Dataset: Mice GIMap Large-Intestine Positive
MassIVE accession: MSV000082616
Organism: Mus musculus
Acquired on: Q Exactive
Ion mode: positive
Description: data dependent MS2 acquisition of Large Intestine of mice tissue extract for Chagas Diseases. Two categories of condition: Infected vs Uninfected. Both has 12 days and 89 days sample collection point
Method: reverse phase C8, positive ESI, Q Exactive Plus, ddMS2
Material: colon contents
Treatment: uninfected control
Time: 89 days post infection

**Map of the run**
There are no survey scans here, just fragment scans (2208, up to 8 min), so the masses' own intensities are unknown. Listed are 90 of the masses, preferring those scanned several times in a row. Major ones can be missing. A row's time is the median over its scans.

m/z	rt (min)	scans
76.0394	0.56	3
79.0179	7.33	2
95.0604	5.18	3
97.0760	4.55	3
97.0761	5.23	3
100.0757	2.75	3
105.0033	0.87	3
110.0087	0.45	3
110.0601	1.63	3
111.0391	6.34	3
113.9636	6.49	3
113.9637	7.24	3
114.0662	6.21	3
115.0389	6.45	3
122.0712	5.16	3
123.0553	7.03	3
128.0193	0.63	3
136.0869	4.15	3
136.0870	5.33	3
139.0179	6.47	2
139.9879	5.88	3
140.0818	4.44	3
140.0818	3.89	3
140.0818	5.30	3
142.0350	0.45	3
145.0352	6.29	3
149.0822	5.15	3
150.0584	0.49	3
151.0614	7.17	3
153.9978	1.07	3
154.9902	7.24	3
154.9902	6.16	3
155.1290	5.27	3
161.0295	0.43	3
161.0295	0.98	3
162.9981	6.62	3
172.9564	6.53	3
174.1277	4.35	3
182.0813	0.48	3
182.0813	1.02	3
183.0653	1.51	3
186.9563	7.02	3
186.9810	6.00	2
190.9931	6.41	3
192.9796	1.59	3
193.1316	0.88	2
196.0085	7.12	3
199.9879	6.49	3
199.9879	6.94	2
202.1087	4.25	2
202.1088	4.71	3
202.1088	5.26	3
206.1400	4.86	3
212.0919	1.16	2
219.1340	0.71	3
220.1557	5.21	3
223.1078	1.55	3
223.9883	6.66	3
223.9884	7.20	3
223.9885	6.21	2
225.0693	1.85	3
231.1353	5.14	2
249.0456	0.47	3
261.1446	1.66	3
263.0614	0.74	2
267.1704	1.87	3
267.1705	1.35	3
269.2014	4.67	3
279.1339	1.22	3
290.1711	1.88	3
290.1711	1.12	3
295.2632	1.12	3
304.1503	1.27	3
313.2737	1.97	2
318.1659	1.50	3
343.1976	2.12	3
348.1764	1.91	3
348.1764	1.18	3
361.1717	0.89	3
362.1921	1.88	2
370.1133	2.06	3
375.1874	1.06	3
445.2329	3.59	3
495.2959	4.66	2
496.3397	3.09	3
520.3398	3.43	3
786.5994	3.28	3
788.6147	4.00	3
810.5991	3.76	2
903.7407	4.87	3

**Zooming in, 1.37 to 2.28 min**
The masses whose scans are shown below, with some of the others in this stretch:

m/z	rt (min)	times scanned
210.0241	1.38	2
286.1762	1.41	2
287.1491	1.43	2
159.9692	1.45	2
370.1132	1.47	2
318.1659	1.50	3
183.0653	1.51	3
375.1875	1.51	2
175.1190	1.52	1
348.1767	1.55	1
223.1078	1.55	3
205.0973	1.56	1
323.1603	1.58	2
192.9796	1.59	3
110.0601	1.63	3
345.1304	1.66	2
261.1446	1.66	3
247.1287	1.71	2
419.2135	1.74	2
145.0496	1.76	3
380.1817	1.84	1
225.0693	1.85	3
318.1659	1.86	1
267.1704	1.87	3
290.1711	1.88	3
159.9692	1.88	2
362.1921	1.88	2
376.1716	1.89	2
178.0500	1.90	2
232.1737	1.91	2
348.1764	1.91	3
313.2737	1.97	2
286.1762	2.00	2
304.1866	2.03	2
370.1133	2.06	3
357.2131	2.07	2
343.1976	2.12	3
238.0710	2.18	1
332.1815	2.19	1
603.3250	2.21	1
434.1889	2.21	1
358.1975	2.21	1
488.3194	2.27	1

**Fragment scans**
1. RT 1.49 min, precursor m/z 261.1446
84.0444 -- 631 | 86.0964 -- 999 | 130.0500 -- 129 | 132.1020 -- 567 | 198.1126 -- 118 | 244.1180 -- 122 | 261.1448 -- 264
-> [M+H]+, C11H20N2O5, CC(C)CC(NC(=O)CCC(N)C(=O)O)C(=O)O, gamma-Glutamylleucine [level 2] Isomers are not excluded.

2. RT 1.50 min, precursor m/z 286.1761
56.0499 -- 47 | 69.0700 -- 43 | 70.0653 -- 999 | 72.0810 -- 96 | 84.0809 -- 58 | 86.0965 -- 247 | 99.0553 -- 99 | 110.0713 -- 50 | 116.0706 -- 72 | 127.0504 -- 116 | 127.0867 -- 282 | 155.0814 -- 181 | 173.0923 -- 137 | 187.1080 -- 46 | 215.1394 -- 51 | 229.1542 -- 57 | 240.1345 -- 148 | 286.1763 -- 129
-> Peaks explained: 127.0867 C6H11N2O+, 86.0965 C5H12N+, 70.0653 C4H8N+. Likely formula C13H23N3O4 ([M+H]+, ion C13H24N3O4+). (p = 0.97).
Chance of each structure for C13H23N3O4 [M+H]+: Gly-Pro-Ile, CCC(C)C(NC(=O)C1CCCN1C(=O)CN)C(=O)O: 15% | Gly-Pro-Leu, CC(C)CC(NC(=O)C1CCCN1C(=O)CN)C(=O)O: 10% | none of these: 75%

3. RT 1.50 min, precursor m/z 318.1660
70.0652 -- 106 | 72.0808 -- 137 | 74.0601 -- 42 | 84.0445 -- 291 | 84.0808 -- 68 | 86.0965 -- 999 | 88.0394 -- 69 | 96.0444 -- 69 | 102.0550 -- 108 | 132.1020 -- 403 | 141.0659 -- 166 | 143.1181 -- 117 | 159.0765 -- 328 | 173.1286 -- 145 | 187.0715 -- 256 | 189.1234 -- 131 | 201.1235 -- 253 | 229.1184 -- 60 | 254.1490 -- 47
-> Peaks explained: 132.1020 C6H14NO2+, 86.0965 C5H12N+. Likely formula C13H23N3O6 ([M+H]+, ion C13H24N3O6+). (p = 0.97).
Chance of each structure for C13H23N3O6 [M+H]+: Glu-Gly-Leu, CC(C)CC(NC(=O)CNC(=O)C(N)CCC(=O)O)C(=O)O: 16% | Glu-Gly-Ile, CCC(C)C(NC(=O)CNC(=O)C(N)CCC(=O)O)C(=O)O: 8% | none of these: 76%

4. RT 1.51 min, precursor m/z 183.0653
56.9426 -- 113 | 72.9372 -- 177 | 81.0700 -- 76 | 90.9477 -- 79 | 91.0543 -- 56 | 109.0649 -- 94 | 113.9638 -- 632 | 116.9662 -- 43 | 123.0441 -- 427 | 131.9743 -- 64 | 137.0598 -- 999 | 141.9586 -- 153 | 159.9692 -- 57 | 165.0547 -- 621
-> Assigned product ions: 165.0547 C9H9O3+, 137.0598 C8H9O2+, 123.0441 C7H7O2+, 109.0649 C7H9O+, 91.0543 C7H7+, 81.0700 C6H9+. Likely formula C9H10O4 ([M+H]+, ion C9H11O4+). (p = 0.98).
Chance of each structure for C9H10O4 [M+H]+: 3,5-Dihydroxyphenylpropionoic acid, O=C(O)CCc1cc(O)cc(O)c1: 49% | Dictyofuran A, Cc1cc2c(o1)CC(O)C(O)C2=O: 4% | none of these: 47%

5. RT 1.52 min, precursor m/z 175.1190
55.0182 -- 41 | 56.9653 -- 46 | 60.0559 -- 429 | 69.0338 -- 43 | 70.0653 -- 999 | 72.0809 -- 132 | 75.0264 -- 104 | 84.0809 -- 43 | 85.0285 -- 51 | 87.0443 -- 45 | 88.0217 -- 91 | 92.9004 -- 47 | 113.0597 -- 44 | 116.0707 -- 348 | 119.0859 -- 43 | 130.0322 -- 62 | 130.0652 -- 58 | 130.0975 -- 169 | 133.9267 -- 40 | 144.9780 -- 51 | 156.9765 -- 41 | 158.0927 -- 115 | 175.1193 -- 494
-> Assigned ions: 116.0707 C5H10NO2+, 70.0653 C4H8N+. Level 3: C6H14N4O2 | [M+H]+ | Arginine or isomer | N=C(N)NCCCC(N)C(=O)O

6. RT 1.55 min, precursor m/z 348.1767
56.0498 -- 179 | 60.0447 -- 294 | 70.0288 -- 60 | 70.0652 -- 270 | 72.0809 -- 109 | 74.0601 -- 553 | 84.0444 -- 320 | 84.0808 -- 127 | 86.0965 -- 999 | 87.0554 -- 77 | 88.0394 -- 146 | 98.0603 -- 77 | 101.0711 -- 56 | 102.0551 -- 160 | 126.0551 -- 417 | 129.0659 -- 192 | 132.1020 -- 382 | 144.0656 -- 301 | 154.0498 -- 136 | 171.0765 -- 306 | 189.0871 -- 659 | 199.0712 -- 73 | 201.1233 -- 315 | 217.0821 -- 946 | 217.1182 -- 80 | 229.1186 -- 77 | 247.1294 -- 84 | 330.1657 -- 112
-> Fragment formulas: 217.0821 C8H13N2O5+, 189.0871 C7H13N2O4+, 86.0965 C5H12N+. Likely formula C14H25N3O7 ([M+H]+, ion C14H26N3O7+). (p = 0.97)

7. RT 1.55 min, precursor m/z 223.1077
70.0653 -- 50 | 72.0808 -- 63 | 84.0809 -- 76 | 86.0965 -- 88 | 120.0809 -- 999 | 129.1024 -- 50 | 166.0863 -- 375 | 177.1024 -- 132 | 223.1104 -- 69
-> Characteristic ions: 120.0809 phenylalanine immonium. Level 3: C11H14N2O3 | [M+H]+ | Glycyl-L-phenylalanine or isomer | NCC(=O)NC(Cc1ccccc1)C(=O)O

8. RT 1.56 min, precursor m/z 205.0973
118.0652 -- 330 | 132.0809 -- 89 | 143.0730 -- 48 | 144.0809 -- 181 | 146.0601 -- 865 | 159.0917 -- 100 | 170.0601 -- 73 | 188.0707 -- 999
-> The precursor loses H3N (ammonia) to 188.0707. [M+H]+, C11H12N2O2, NC(Cc1c[nH]c2ccccc12)C(=O)O, Tryptophan [level 2] Ambiguous: O=C(O)CNCc1c[nH]c2ccccc12 fits too.

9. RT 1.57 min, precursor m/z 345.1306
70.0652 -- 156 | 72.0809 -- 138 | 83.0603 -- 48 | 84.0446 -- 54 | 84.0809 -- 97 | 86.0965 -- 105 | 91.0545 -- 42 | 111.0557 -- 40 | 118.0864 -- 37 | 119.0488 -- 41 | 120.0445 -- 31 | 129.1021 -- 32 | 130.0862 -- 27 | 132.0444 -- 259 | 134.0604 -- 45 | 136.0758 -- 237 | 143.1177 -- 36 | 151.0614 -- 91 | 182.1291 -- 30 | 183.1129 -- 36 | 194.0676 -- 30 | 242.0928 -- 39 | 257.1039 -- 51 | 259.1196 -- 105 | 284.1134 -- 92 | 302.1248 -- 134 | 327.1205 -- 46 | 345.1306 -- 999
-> The ion is C15H17N6O4+. Possibly formed in the source. (p = 0.94)

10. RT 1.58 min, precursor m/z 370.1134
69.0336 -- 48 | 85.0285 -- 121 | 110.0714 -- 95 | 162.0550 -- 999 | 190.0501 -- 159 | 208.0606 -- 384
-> The ion is C16H20NO9+. (p = 1.00)

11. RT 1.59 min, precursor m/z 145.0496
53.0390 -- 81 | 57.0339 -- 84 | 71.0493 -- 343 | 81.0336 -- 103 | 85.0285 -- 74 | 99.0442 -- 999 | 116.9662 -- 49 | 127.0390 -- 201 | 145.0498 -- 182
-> Fragment formulas: 127.0390 C6H7O3+, 99.0442 C5H7O2+, 81.0336 C5H5O+, 71.0493 C4H7O+, 57.0339 C3H5O+, 53.0390 C4H5+. The ion is C6H9O4+. (p = 1.00)

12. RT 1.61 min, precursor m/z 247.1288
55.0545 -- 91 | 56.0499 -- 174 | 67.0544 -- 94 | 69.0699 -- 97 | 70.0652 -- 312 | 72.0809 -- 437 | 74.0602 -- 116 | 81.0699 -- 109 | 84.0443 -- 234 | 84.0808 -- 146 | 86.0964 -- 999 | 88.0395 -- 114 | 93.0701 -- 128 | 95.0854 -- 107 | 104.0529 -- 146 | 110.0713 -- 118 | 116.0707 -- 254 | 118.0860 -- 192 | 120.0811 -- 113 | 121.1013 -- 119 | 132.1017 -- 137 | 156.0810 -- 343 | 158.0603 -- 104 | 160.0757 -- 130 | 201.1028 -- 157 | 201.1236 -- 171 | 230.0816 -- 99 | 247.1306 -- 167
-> Fragments: 118.0860 C5H12NO2+, 116.0707 C5H10NO2+, 86.0964 C5H12N+, 84.0443 C4H6NO+, 72.0809 C4H10N+, 70.0652 C4H8N+. Likely formula C10H18N2O5 ([M+H]+, ion C10H19N2O5+). (p = 0.99). Class: Carboxylic acids and derivatives.
Chance of each structure for C10H18N2O5 [M+H]+: Asp-Ile, CCC(C)C(NC(=O)C(N)CC(=O)O)C(=O)O: 8% | gamma-glutamylvaline, CC(C)C(NC(=O)CCC(N)C(=O)O)C(=O)O: 4% | aspartylleucine, CC(C)CC(NC(=O)C(N)CC(=O)O)C(=O)O: 3% | none of these: 85%

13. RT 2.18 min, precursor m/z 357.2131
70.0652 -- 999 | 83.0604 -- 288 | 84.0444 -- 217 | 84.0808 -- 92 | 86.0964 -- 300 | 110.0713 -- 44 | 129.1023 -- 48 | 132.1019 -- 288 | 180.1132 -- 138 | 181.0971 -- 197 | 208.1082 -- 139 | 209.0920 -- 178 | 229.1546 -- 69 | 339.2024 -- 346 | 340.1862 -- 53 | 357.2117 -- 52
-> Assigned ions: 339.2024 C16H27N4O4+, 70.0652 C4H8N+. Likely formula C16H28N4O5 ([M+H]+, ion C16H29N4O5+). (p = 0.99).
Chance of each structure for C16H28N4O5 [M+H]+: Gln-Pro-Ile, CCC(C)C(NC(=O)C1CCCN1C(=O)C(N)CCC(N)=O)C(=O)O: 11% | Gln-Ile-Pro, CCC(C)C(NC(=O)C(N)CCC(N)=O)C(=O)N1CCCC1C(=O)O: 6% | none of these: 83%

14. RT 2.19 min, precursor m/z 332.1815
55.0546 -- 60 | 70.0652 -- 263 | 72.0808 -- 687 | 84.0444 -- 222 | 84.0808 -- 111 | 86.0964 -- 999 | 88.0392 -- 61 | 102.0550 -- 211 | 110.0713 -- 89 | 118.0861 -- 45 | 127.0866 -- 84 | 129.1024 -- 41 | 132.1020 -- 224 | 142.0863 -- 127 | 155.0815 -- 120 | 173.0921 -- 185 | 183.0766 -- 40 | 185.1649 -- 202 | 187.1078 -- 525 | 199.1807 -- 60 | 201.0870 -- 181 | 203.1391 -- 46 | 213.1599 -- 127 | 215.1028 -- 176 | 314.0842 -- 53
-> Assigned product ions: 187.1078 C8H15N2O3+, 86.0964 C5H12N+, 72.0808 C4H10N+, 70.0652 C4H8N+. Likely formula C14H25N3O6 ([M+H]+, ion C14H26N3O6+). (p = 0.98)

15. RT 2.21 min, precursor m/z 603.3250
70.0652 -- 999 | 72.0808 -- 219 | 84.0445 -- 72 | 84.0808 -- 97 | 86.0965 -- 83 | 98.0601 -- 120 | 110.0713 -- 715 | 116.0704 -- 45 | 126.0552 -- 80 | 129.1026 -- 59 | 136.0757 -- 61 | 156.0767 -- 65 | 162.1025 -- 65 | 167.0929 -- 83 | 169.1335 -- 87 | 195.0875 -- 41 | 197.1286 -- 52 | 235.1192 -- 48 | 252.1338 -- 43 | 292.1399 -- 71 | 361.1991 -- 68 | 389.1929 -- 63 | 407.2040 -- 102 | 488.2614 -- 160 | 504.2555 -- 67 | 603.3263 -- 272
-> Peaks explained: 110.0713 C5H8N3+, 70.0652 C4H8N+. Likely formula C28H42N8O7 ([M+H]+, ion C28H43N8O7+). (p = 0.98).
Chance of each structure for C28H42N8O7 [M+H]+: CC(C)C(N)C(=O)N1CCCC1C(=O)N1CCCC1C(=O)NCC(=O)NC(Cc1cnc[nH]1)C(=O)N1CCCC1C(=O)O (in silico): 23% | none of these: 77%

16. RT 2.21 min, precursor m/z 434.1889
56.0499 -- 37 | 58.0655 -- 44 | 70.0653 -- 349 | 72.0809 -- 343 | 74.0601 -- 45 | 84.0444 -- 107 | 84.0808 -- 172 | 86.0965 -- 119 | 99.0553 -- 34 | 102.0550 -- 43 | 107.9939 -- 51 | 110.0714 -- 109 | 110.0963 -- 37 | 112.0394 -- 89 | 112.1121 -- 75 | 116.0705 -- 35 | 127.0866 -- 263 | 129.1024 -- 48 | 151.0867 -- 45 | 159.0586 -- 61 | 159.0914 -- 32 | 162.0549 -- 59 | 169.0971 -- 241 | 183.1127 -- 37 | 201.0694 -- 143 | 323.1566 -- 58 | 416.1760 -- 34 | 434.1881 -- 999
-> Fragments with one fitting formula: 169.0971 C8H13N2O2+, 127.0866 C6H11N2O+, 84.0808 C5H10N+, 72.0809 C4H10N+, 70.0653 C4H8N+. Often a marker: 84.0808 (lysine or pipecolate immonium), 70.0653 (proline immonium); isomers are possible. Formula candidates: C25H28N3O2S+ 0.32; C19H29N3NaO7+ 0.10; C16H28N5O9+ 0.10.

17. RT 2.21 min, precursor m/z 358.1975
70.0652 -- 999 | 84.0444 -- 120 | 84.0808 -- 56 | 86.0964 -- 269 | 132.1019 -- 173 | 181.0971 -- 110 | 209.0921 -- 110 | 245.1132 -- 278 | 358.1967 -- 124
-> Likely formula C16H27N3O6 ([M+H]+, ion C16H28N3O6+). (p = 0.95). Class: Carboxylic acids and derivatives.
Chance of each structure for C16H27N3O6 [M+H]+: Pro-Glu-Ile, CCC(C)C(NC(=O)C(CCC(=O)O)NC(=O)C1CCCN1)C(=O)O: 12% | Glu-Ile-Pro, CCC(C)C(NC(=O)C(N)CCC(=O)O)C(=O)N1CCCC1C(=O)O: 3% | none of these: 85%

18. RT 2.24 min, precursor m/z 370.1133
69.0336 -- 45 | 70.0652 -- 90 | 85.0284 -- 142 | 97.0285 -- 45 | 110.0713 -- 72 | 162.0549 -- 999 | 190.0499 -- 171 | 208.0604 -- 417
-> Assigned product ions: 208.0604 C10H10NO4+, 190.0499 C10H8NO3+, 162.0549 C9H8NO2+, 85.0284 C4H5O2+. The ion is C16H20NO9+. (p = 1.00)

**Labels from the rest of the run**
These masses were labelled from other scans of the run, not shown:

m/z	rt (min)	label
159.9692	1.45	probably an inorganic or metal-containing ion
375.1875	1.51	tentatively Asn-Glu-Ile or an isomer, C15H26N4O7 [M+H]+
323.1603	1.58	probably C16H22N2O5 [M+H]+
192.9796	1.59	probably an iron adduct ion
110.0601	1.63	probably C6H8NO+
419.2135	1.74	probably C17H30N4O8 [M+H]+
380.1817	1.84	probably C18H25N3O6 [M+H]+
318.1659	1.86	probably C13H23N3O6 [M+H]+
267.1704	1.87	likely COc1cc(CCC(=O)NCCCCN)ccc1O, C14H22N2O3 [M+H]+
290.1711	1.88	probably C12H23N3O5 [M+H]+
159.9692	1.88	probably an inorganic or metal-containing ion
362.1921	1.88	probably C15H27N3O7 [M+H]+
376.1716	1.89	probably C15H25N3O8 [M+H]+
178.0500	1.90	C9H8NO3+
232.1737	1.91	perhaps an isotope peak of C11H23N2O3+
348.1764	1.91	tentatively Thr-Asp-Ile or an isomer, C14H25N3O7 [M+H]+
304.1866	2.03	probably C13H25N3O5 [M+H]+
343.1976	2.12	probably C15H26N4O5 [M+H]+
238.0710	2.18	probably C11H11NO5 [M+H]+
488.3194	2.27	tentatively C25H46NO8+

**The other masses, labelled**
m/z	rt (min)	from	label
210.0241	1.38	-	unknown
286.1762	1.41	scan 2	probably C13H23N3O4 [M+H]+
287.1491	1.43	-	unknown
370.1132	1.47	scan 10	C16H20NO9+
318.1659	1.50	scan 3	probably C13H23N3O6 [M+H]+
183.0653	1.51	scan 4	probably C9H10O4 [M+H]+
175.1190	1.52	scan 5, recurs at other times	tentatively Arginine or an isomer, C6H14N4O2 [M+H]+ (perhaps background, or a peak's tail)
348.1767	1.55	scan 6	probably C14H25N3O7 [M+H]+
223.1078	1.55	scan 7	tentatively Glycyl-L-phenylalanine or an isomer, C11H14N2O3 [M+H]+
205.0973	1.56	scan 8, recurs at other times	putatively Tryptophan or an isomer, C11H12N2O2 [M+H]+ (perhaps background, or a peak's tail)
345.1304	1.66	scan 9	probably C15H17N6O4+
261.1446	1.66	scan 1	putatively gamma-Glutamylleucine or an isomer, C11H20N2O5 [M+H]+
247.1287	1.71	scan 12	probably C10H18N2O5 [M+H]+
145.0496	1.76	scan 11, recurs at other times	C6H9O4+ (perhaps background, or a peak's tail)
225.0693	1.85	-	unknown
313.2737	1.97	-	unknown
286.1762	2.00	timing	probably [M+H-H2O]+ of the molecule that gives 304.1866 (C13H25N3O5)
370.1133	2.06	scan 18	C16H20NO9+
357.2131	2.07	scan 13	probably C16H28N4O5 [M+H]+
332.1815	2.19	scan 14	probably C14H25N3O6 [M+H]+
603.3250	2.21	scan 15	probably C28H42N8O7 [M+H]+
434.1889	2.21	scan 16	unknown
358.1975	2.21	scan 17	probably C16H27N3O6 [M+H]+

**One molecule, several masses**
- At 2.03 min, 2 masses probably come from one molecule, C13H25N3O5: 304.1866 [M+H]+ and 286.1762 [M+H-H2O]+.